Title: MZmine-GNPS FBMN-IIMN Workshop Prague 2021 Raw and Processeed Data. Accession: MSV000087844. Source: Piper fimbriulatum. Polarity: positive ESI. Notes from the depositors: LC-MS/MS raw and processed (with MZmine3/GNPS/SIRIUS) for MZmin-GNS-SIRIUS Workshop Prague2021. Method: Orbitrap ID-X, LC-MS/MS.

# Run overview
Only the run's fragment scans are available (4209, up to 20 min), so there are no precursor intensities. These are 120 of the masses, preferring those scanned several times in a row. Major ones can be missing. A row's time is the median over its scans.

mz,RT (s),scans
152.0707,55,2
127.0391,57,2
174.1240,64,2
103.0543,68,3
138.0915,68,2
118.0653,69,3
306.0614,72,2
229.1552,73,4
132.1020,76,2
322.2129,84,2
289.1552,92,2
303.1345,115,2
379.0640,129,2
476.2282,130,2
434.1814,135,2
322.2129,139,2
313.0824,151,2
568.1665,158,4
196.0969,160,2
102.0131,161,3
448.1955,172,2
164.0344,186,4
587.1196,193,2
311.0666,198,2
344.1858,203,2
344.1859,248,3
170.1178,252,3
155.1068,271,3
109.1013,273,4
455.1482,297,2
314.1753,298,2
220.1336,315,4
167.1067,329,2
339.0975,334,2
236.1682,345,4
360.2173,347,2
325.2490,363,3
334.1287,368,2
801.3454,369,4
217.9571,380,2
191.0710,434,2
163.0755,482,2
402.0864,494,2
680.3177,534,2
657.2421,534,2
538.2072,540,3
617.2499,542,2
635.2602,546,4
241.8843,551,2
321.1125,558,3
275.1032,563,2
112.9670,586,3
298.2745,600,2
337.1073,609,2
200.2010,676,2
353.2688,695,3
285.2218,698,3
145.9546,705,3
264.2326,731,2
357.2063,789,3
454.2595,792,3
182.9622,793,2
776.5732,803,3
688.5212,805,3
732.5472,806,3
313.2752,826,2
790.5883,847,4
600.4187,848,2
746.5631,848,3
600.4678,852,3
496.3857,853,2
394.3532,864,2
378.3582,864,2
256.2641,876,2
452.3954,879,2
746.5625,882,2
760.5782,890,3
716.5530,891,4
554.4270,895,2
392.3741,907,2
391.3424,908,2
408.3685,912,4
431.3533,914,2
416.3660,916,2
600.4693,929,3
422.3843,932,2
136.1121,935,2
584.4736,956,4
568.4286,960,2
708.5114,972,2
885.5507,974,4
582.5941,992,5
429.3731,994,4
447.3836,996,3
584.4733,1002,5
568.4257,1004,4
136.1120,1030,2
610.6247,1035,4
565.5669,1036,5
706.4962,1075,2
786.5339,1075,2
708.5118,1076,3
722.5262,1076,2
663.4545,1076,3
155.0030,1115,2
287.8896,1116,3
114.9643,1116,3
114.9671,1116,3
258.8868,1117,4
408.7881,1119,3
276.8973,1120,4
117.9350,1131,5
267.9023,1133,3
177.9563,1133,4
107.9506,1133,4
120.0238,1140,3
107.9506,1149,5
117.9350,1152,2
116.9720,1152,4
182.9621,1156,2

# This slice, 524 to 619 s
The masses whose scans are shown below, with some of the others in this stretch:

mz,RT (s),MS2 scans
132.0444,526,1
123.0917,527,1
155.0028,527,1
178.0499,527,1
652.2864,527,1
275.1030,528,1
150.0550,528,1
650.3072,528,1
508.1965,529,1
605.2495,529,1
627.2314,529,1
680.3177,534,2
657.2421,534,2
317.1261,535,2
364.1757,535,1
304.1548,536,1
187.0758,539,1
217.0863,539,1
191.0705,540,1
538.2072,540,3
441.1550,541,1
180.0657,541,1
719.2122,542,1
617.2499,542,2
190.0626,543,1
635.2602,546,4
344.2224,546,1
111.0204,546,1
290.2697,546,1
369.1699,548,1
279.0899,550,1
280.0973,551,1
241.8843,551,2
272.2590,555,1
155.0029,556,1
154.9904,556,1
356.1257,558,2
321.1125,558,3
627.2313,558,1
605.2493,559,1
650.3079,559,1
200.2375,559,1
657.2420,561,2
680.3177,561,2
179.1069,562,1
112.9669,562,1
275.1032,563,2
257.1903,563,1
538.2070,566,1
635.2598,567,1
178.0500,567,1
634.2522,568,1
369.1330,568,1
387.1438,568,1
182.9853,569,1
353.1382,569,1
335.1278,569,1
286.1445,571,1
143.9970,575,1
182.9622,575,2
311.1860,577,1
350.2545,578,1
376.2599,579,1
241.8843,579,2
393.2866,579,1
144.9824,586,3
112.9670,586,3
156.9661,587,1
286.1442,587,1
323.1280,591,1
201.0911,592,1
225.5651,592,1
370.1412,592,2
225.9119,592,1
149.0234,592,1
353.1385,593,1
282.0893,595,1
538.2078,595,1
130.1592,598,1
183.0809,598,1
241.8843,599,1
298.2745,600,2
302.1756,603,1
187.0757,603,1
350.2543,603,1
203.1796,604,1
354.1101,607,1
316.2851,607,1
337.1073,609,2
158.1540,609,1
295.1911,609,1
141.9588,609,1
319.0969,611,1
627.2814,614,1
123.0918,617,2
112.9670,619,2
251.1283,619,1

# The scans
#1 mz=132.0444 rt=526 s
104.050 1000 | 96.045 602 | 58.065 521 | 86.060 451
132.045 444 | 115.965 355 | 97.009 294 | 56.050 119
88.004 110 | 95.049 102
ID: The ion is C8H6NO+.

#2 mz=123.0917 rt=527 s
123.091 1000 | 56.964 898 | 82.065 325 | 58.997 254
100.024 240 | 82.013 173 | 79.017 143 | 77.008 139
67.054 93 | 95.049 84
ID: Tentative composition C7H11N2+. This spectrum alone may not be enough to confirm it. Much of the strong signal is not assigned to this ion.

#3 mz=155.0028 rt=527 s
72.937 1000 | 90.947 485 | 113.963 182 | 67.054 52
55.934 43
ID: Likely inorganic or metal-containing ion. Confidence 0.80.

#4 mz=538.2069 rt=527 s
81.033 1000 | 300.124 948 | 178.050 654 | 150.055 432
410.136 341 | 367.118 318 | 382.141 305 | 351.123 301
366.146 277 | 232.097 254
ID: By mass alone: 81.033 C5H5O+. Formula: undetermined. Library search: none.

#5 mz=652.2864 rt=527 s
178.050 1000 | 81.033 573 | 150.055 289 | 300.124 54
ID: Likely Piperlongumine, COc1cc(C=CC(=O)N2CCC=CC2=O)cc(OC)c1OC (C17H19NO5, [2M+NH4]+). Confidence 0.81. Likely class: Cinnamic acids and derivatives. Another ion of the same compound would help confirm this.
Peaks:
81.033 C5H5O+
150.055 C8H8NO2+ from *C=CC(=O)N1CCC=CC1=O
178.050 C9H8NO3+

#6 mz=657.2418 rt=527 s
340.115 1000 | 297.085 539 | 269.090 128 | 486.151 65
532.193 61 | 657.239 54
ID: Tentative composition C34H38N2NaO10+. Confidence 0.69.
Peaks:
269.090 C13H14N2NaO3+
340.115 C17H19NNaO5+
486.151 C26H25NNaO7+
532.193 C28H31NNaO8+
657.239 C34H38N2NaO10+ (precursor)

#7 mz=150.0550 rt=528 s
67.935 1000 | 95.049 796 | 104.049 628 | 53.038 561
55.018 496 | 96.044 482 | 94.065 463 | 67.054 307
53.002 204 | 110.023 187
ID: The ion is C8H8NO2+. Confidence 0.98.
Peaks:
53.002 C3HO+ loss of C5H7NO
53.038 C4H5+ loss of C4H3NO2
55.018 C3H3O+ loss of C5H5NO
67.054 C5H7+ loss of C3HNO2
94.065 C6H8N+ loss of C2O2
95.049 C6H7O+ loss of C2HNO
96.044 C5H6NO+ loss of C3H2O
104.049 C7H6N+ loss of CH2O2
110.023 C5H4NO2+ loss of C3H4

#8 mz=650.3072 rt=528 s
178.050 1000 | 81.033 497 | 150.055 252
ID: By mass alone: 81.033 C5H5O+. Tentative formulas, best first: C31H50NNaO10P+ 0.17. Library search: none.

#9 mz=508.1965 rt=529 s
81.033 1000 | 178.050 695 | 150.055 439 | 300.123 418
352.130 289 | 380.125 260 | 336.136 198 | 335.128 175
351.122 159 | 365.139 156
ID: By mass alone: 81.033 C5H5O+. Formula: undetermined. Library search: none.

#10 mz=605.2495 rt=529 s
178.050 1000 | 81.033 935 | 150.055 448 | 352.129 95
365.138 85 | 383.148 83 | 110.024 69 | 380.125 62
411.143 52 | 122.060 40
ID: Tentatively COc1ccc(C2C(C(=O)N3CCC=CC3=O)C(C(=O)N3CCC=CC3=O)C2c2cc(OC)c(OC)c(OC)c2)cc1OC or a related isomer (C33H36N2O9, [M+H]+). Confidence 0.51.
Chance of each structure for C33H36N2O9 [M+H]+:
COc1ccc(C2C(C(=O)N3CCC=CC3=O)C(C(=O)N3CCC=CC3=O)C2c2cc(OC)c(OC)c(OC)c2)cc1OC: 0.21
COc1ccc(C2C(C(=O)N3CCC=CC3=O)C(c3cc(OC)c(OC)c(OC)c3)C2C(=O)N2CCC=CC2=O)cc1OC: 0.08
none of these: 0.71
Peaks:
81.033 C5H5O+
110.024 C5H4NO2+
122.060 C7H8NO+
150.055 C8H8NO2+
178.050 C9H8NO3+
365.138 C22H21O5+
383.148 C22H23O6+
411.143 C23H23O7+

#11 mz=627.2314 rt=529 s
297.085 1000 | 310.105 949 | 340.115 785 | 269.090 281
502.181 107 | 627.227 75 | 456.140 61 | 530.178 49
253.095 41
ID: Appears at about the same time as scan 10, and the two masses fit one molecule, C33H36N2O9, as [M+H]+ there and [M+Na]+ here. So this ion is probably C33H36N2NaO9+.
Chance of each structure for C33H36N2O9 [M+Na]+:
COc1ccc(C2C(C(=O)N3CCC=CC3=O)C(c3cc(OC)c(OC)c(OC)c3)C2C(=O)N2CCC=CC2=O)cc1OC: 0.25
COc1ccc(C2C(C(=O)N3CCC=CC3=O)C(C(=O)N3CCC=CC3=O)C2c2cc(OC)c(OC)c(OC)c2)cc1OC: 0.14
none of these: 0.61
Peaks:
253.095 C13H14N2NaO2+
269.090 C13H14N2NaO3+
297.085 C14H14N2NaO4+
310.105 C16H17NNaO4+
340.115 C17H19NNaO5+
456.140 C25H23NNaO6+
502.181 C27H29NNaO7+
530.178 C28H29NNaO8+ loss of C5H7NO
627.227 C33H36N2NaO9+ (precursor)

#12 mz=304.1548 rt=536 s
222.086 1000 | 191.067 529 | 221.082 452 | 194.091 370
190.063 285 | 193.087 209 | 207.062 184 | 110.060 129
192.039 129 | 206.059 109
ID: Ion C17H22NO4+, likely [M+H]+ of C17H21NO4; structure open. Much of the strong signal is not assigned to this ion.

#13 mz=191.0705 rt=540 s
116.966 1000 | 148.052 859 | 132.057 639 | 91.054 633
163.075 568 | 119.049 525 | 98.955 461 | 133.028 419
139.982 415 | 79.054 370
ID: The ion is C11H11O3+. Confidence 1.00.
Peaks:
79.054 C6H7+
91.054 C7H7+
119.049 C8H7O+ loss of C3H4O2
132.057 C9H8O+•
133.028 C8H5O2+ loss of C3H6O
148.052 C9H8O2+•
163.075 C10H11O2+ loss of CO

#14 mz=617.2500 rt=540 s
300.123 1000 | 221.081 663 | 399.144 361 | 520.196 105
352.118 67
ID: Tentative composition C34H37N2O9+. Confidence 0.50.
Peaks:
221.081 C12H13O4+
300.123 C17H18NO4+
352.118 C20H18NO5+
399.144 C22H23O7+
520.196 C29H30NO8+ loss of C5H7NO

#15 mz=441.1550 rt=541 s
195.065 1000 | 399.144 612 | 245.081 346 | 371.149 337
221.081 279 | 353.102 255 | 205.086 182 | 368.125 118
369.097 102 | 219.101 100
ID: Mass differences fit C2H2O to 399.144. Tentative formulas, best first: C21H27N2NaO5P+ 0.28. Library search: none.

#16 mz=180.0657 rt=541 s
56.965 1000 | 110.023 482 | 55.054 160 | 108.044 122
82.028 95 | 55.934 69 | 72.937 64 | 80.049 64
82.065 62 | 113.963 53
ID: Tentative composition C9H10NO3+. Much of the strong signal is not assigned to this ion.

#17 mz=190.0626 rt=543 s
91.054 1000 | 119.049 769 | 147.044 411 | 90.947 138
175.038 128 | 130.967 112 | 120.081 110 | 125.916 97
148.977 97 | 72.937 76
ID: By mass alone: 91.054 C7H7+. Tentative formulas, best first: C7H13NO3P+ 0.19. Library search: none.

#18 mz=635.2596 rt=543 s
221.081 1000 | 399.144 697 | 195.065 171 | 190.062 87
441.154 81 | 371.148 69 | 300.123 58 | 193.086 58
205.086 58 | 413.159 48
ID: Tentative composition C34H39N2O10+. Confidence 0.74.
Chance of each structure for C34H38N2O10 [M+H]+:
Piplartine-dimer A, COc1cc(C2C(C(=O)N3CCC=CC3=O)C(c3cc(OC)c(OC)c(OC)c3)C2C(=O)N2CCC=CC2=O)cc(OC)c1OC: 0.14
none of these: 0.86
Peaks:
193.086 C11H13O3+
195.065 C10H11O4+
205.086 C12H13O3+
221.081 C12H13O4+
300.123 C17H18NO4+
371.148 C21H23O6+
399.144 C22H23O7+
413.159 C23H25O7+
441.154 C24H25O8+

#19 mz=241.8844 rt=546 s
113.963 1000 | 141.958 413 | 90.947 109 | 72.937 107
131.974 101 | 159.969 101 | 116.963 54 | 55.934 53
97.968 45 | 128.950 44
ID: Likely inorganic or metal-containing ion. Confidence 0.80.

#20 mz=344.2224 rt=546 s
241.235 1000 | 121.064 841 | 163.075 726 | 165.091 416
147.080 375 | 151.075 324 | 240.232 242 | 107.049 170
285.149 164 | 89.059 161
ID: Tentative composition C21H30NO3+. Confidence 0.64.
Peaks:
107.049 C7H7O+
121.064 C8H9O+
147.080 C10H11O+
151.075 C9H11O2+
163.075 C10H11O2+
165.091 C10H13O2+

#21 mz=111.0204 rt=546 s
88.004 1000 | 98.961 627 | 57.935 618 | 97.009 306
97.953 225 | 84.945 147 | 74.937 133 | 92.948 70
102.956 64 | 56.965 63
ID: Likely inorganic or metal-containing ion. Confidence 0.80.

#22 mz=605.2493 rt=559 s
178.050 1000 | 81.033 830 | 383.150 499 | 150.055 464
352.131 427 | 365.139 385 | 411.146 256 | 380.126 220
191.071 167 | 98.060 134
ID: Tentatively COc1ccc(C2C(C(=O)N3CCC=CC3=O)C(C(=O)N3CCC=CC3=O)C2c2cc(OC)c(OC)c(OC)c2)cc1OC or a related isomer (C33H36N2O9, [M+H]+). Confidence 0.50.
Chance of each structure for C33H36N2O9 [M+H]+:
COc1ccc(C2C(C(=O)N3CCC=CC3=O)C(C(=O)N3CCC=CC3=O)C2c2cc(OC)c(OC)c(OC)c2)cc1OC: 0.17
COc1ccc(C2C(C(=O)N3CCC=CC3=O)C(c3cc(OC)c(OC)c(OC)c3)C2C(=O)N2CCC=CC2=O)cc1OC: 0.08
none of these: 0.75
Peaks:
81.033 C5H5O+
98.060 C5H8NO+
150.055 C8H8NO2+
178.050 C9H8NO3+
191.071 C11H11O3+
352.131 C24H18NO2+
365.139 C25H19NO2+•
380.126 C25H18NO3+
383.150 C25H21NO3+•
411.146 C26H21NO4+•

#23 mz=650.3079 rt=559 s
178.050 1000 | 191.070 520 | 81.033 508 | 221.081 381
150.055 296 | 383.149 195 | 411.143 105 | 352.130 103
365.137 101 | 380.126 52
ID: By mass alone: 81.033 C5H5O+. Tentative formulas, best first: C35H44N3O9+ 0.16. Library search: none.

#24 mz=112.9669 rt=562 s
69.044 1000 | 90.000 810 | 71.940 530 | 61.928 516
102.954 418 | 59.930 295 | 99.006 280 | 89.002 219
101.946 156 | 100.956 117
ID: Likely inorganic or metal-containing ion. Confidence 0.80.

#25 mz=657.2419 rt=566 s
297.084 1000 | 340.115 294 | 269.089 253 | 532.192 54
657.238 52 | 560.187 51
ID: Tentative composition C34H38N2NaO10+. Confidence 0.69.
Peaks:
269.089 C13H14N2NaO3+
297.084 C14H14N2NaO4+
340.115 C17H19NNaO5+
532.192 C28H31NNaO8+
560.187 C29H31NNaO9+ loss of C5H7NO
657.238 C34H38N2NaO10+ (precursor)

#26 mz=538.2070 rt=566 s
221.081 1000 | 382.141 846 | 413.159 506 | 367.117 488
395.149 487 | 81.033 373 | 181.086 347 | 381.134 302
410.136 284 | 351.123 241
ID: Ion C29H32NO9+, likely [M+H]+ of C29H31NO9; structure open. Confidence 0.78.
Peaks:
81.033 C5H5O+
181.086 C10H13O3+
221.081 C12H13O4+
351.123 C21H19O5+
367.117 C21H19O6+
381.134 C22H21O6+
382.141 C22H22O6+•
395.149 C23H23O6+
410.136 C26H20NO4+
413.159 C23H25O7+

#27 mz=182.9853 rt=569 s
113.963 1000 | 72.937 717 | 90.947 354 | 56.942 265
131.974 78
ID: Likely inorganic or metal-containing ion. Confidence 0.80.

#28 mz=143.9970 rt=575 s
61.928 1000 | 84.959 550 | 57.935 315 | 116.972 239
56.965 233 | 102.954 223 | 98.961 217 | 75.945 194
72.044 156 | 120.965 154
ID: Likely inorganic or metal-containing ion. Confidence 0.80.

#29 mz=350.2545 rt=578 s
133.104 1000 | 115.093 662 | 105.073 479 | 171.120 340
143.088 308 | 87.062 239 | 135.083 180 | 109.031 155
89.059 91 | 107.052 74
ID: By mass alone: 89.059 C4H9O2+. Formula: undetermined. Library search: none.

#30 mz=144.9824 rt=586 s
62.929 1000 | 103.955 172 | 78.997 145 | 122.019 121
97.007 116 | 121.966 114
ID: Likely inorganic or metal-containing ion. Confidence 0.80.

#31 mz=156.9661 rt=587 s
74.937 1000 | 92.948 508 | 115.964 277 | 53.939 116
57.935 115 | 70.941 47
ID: Likely inorganic or metal-containing ion. Confidence 0.80.

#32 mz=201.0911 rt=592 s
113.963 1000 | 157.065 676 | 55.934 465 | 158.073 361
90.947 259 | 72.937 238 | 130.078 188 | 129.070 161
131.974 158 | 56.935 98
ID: The ion is C13H13O2+. May be an in-source fragment. Much of the strong signal is not assigned to this ion.

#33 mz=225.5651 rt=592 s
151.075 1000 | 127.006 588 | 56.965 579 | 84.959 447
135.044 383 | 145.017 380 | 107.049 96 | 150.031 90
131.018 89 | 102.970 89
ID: Formula: undetermined. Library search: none.

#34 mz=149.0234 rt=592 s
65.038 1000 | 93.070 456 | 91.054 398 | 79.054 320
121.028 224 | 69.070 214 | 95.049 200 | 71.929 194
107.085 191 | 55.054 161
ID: Tentative composition C8H5O3+. Much of the strong signal is not assigned to this ion.

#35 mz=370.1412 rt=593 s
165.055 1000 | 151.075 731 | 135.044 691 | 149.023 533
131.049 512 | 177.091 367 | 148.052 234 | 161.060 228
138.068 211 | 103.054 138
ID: Probably not a sample metabolite as such: calcium adduct ion, CaC15H26N2O6+. Confidence 0.59.

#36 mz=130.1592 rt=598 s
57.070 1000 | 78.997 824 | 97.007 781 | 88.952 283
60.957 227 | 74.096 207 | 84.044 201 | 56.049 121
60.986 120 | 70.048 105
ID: Tentative composition C8H20N+. Much of the strong signal is not assigned to this ion.

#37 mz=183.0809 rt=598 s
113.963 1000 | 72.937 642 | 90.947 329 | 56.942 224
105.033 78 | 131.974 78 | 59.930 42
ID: Likely inorganic or metal-containing ion. Confidence 0.80.

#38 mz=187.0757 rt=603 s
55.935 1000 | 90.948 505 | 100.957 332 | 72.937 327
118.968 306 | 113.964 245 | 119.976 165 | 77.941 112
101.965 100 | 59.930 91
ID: Likely inorganic or metal-containing ion. Confidence 0.80.

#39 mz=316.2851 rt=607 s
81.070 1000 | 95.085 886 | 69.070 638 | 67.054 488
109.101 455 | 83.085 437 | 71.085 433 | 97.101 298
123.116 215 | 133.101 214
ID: Ion C18H38NO3+, likely [M+NH4]+ of C18H34O3; structure open. Confidence 0.77.
Peaks:
67.054 C5H7+
69.070 C5H9+
71.085 C5H11+
81.070 C6H9+
83.085 C6H11+
95.085 C7H11+
97.101 C7H13+
109.101 C8H13+
123.116 C9H15+
133.101 C10H13+

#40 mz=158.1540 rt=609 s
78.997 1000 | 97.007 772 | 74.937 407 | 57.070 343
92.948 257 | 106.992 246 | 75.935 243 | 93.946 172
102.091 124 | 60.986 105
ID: Tentative composition C9H20NO+. Much of the strong signal is not assigned to this ion.

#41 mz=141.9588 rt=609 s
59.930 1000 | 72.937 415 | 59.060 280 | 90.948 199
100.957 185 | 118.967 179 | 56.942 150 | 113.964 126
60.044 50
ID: Likely inorganic or metal-containing ion. Confidence 0.80.

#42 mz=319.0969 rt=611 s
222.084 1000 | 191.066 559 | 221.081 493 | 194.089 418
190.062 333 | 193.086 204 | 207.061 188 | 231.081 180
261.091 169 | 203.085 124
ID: Tentative composition C20H15O4+. Much of the strong signal is not assigned to this ion.

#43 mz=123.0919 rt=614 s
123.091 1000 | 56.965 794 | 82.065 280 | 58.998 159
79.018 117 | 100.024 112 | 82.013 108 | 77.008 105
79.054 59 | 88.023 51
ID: By mass alone: 82.065 C5H8N+, 79.054 C6H7+. Formula: undetermined. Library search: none.

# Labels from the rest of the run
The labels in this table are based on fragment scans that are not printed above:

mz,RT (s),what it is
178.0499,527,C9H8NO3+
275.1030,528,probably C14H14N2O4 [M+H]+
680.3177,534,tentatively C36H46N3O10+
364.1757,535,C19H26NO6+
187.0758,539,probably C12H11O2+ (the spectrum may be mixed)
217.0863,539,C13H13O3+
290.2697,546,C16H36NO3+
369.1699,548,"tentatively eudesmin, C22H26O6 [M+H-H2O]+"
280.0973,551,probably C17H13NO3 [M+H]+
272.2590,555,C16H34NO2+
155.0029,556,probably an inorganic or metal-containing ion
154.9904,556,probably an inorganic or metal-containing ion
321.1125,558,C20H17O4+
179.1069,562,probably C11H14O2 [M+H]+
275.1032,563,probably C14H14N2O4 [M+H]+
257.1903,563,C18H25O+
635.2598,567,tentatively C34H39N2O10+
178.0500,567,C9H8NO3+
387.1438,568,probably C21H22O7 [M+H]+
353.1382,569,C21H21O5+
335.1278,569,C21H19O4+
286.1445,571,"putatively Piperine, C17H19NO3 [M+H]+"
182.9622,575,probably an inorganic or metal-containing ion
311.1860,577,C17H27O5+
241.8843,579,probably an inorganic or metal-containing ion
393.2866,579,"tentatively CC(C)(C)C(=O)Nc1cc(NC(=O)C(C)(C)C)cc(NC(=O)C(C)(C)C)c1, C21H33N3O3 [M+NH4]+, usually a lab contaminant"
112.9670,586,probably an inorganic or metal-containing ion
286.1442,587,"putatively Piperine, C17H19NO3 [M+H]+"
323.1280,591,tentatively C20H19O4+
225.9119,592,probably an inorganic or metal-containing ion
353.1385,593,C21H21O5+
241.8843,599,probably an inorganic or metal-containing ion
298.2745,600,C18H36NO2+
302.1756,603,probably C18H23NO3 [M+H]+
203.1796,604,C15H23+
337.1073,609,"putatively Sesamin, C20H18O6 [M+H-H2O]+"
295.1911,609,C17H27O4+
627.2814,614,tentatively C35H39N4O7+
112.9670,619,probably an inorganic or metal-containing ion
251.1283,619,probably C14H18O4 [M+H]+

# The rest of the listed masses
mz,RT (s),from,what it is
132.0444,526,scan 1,probably C8H6NO+
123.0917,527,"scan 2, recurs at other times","tentatively C7H11N2+ (the spectrum may be mixed) (perhaps background, or a peak's tail)"
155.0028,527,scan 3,probably an inorganic or metal-containing ion
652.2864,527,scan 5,"likely Piperlongumine, C17H19NO5 [2M+NH4]+"
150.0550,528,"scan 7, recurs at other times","C8H8NO2+ (perhaps background, or a peak's tail)"
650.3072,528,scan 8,unlabelled
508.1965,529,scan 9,unlabelled
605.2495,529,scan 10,"tentatively COc1ccc(C2C(C(=O)N3CCC=CC3=O)C(C(=O)N3CCC=CC3=O)C2c2cc(OC)c(OC)c(OC)c2)cc1OC or an isomer, C33H36N2O9 [M+H]+"
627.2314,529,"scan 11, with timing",probably [M+Na]+ of the molecule that gives 605.2495 (C33H36N2O9)
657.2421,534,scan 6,tentatively C34H38N2NaO10+
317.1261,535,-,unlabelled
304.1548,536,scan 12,probably C17H21NO4 [M+H]+ (the spectrum may be mixed)
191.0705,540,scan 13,C11H11O3+
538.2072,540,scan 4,unlabelled
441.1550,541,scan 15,unlabelled
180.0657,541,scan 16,tentatively C9H10NO3+ (the spectrum may be mixed)
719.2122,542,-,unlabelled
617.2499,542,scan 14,tentatively C34H37N2O9+
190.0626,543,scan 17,unlabelled
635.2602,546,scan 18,tentatively C34H39N2O10+
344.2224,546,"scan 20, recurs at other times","tentatively C21H30NO3+ (perhaps background, or a peak's tail)"
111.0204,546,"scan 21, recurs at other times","probably an inorganic or metal-containing ion (perhaps background, or a peak's tail)"
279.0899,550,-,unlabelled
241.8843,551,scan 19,probably an inorganic or metal-containing ion
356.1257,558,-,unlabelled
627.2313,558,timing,probably [M+Na]+ of the molecule that gives 605.2493 (C33H36N2O9)
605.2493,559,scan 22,"tentatively COc1ccc(C2C(C(=O)N3CCC=CC3=O)C(C(=O)N3CCC=CC3=O)C2c2cc(OC)c(OC)c(OC)c2)cc1OC or an isomer, C33H36N2O9 [M+H]+"
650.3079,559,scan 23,unlabelled
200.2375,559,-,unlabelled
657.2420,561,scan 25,tentatively C34H38N2NaO10+
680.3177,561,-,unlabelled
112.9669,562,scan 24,probably an inorganic or metal-containing ion
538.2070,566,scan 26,probably C29H31NO9 [M+H]+
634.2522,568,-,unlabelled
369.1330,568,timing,probably [M+H-H2O]+ of the molecule that gives 387.1438 (C21H22O7)
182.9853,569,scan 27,probably an inorganic or metal-containing ion
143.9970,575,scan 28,probably an inorganic or metal-containing ion
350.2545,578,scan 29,unlabelled
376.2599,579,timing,"probably [M+H]+ of the molecule that gives 393.2866 (C21H33N3O3), usually a lab contaminant"
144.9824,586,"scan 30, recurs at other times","probably an inorganic or metal-containing ion (perhaps background, or a peak's tail)"
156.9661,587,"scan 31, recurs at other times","probably an inorganic or metal-containing ion (perhaps background, or a peak's tail)"
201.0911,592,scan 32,probably C13H13O2+ (the spectrum may be mixed)
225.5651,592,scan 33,unlabelled
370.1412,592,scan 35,probably a calcium adduct ion
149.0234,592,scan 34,tentatively C8H5O3+ (the spectrum may be mixed)
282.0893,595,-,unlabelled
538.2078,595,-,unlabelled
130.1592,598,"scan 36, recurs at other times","tentatively C8H20N+ (the spectrum may be mixed) (perhaps background, or a peak's tail)"
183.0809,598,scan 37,probably an inorganic or metal-containing ion
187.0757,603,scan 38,probably an inorganic or metal-containing ion
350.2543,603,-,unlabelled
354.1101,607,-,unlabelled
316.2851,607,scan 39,probably C18H34O3 [M+NH4]+
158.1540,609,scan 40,tentatively C9H20NO+ (the spectrum may be mixed)
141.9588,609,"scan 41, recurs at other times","probably an inorganic or metal-containing ion (perhaps background, or a peak's tail)"
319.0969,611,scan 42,tentatively C20H15O4+ (the spectrum may be mixed)
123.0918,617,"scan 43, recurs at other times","unlabelled (perhaps background, or a peak's tail)"

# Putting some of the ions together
- At 529 s, 2 masses probably come from one molecule, tentatively COc1ccc(C2C(C(=O)N3CCC=CC3=O)C(C(=O)N3CCC=CC3=O)C2c2cc(OC)c(OC)c(OC)c2)cc1OC or an isomer (C33H36N2O9): 605.2495 [M+H]+ and 627.2314 [M+Na]+.
- At 559 s, 2 masses probably come from one molecule, tentatively COc1ccc(C2C(C(=O)N3CCC=CC3=O)C(C(=O)N3CCC=CC3=O)C2c2cc(OC)c(OC)c(OC)c2)cc1OC or an isomer (C33H36N2O9): 605.2493 [M+H]+ and 627.2313 [M+Na]+.
- At 568 s, 2 masses probably come from one molecule, C21H22O7: 387.1438 [M+H]+ and 369.1330 [M+H-H2O]+.
- At 579 s, 2 masses probably come from one molecule, tentatively CC(C)(C)C(=O)Nc1cc(NC(=O)C(C)(C)C)cc(NC(=O)C(C)(C)C)c1 (C21H33N3O3), usually a lab contaminant: 393.2866 [M+NH4]+ and 376.2599 [M+H]+.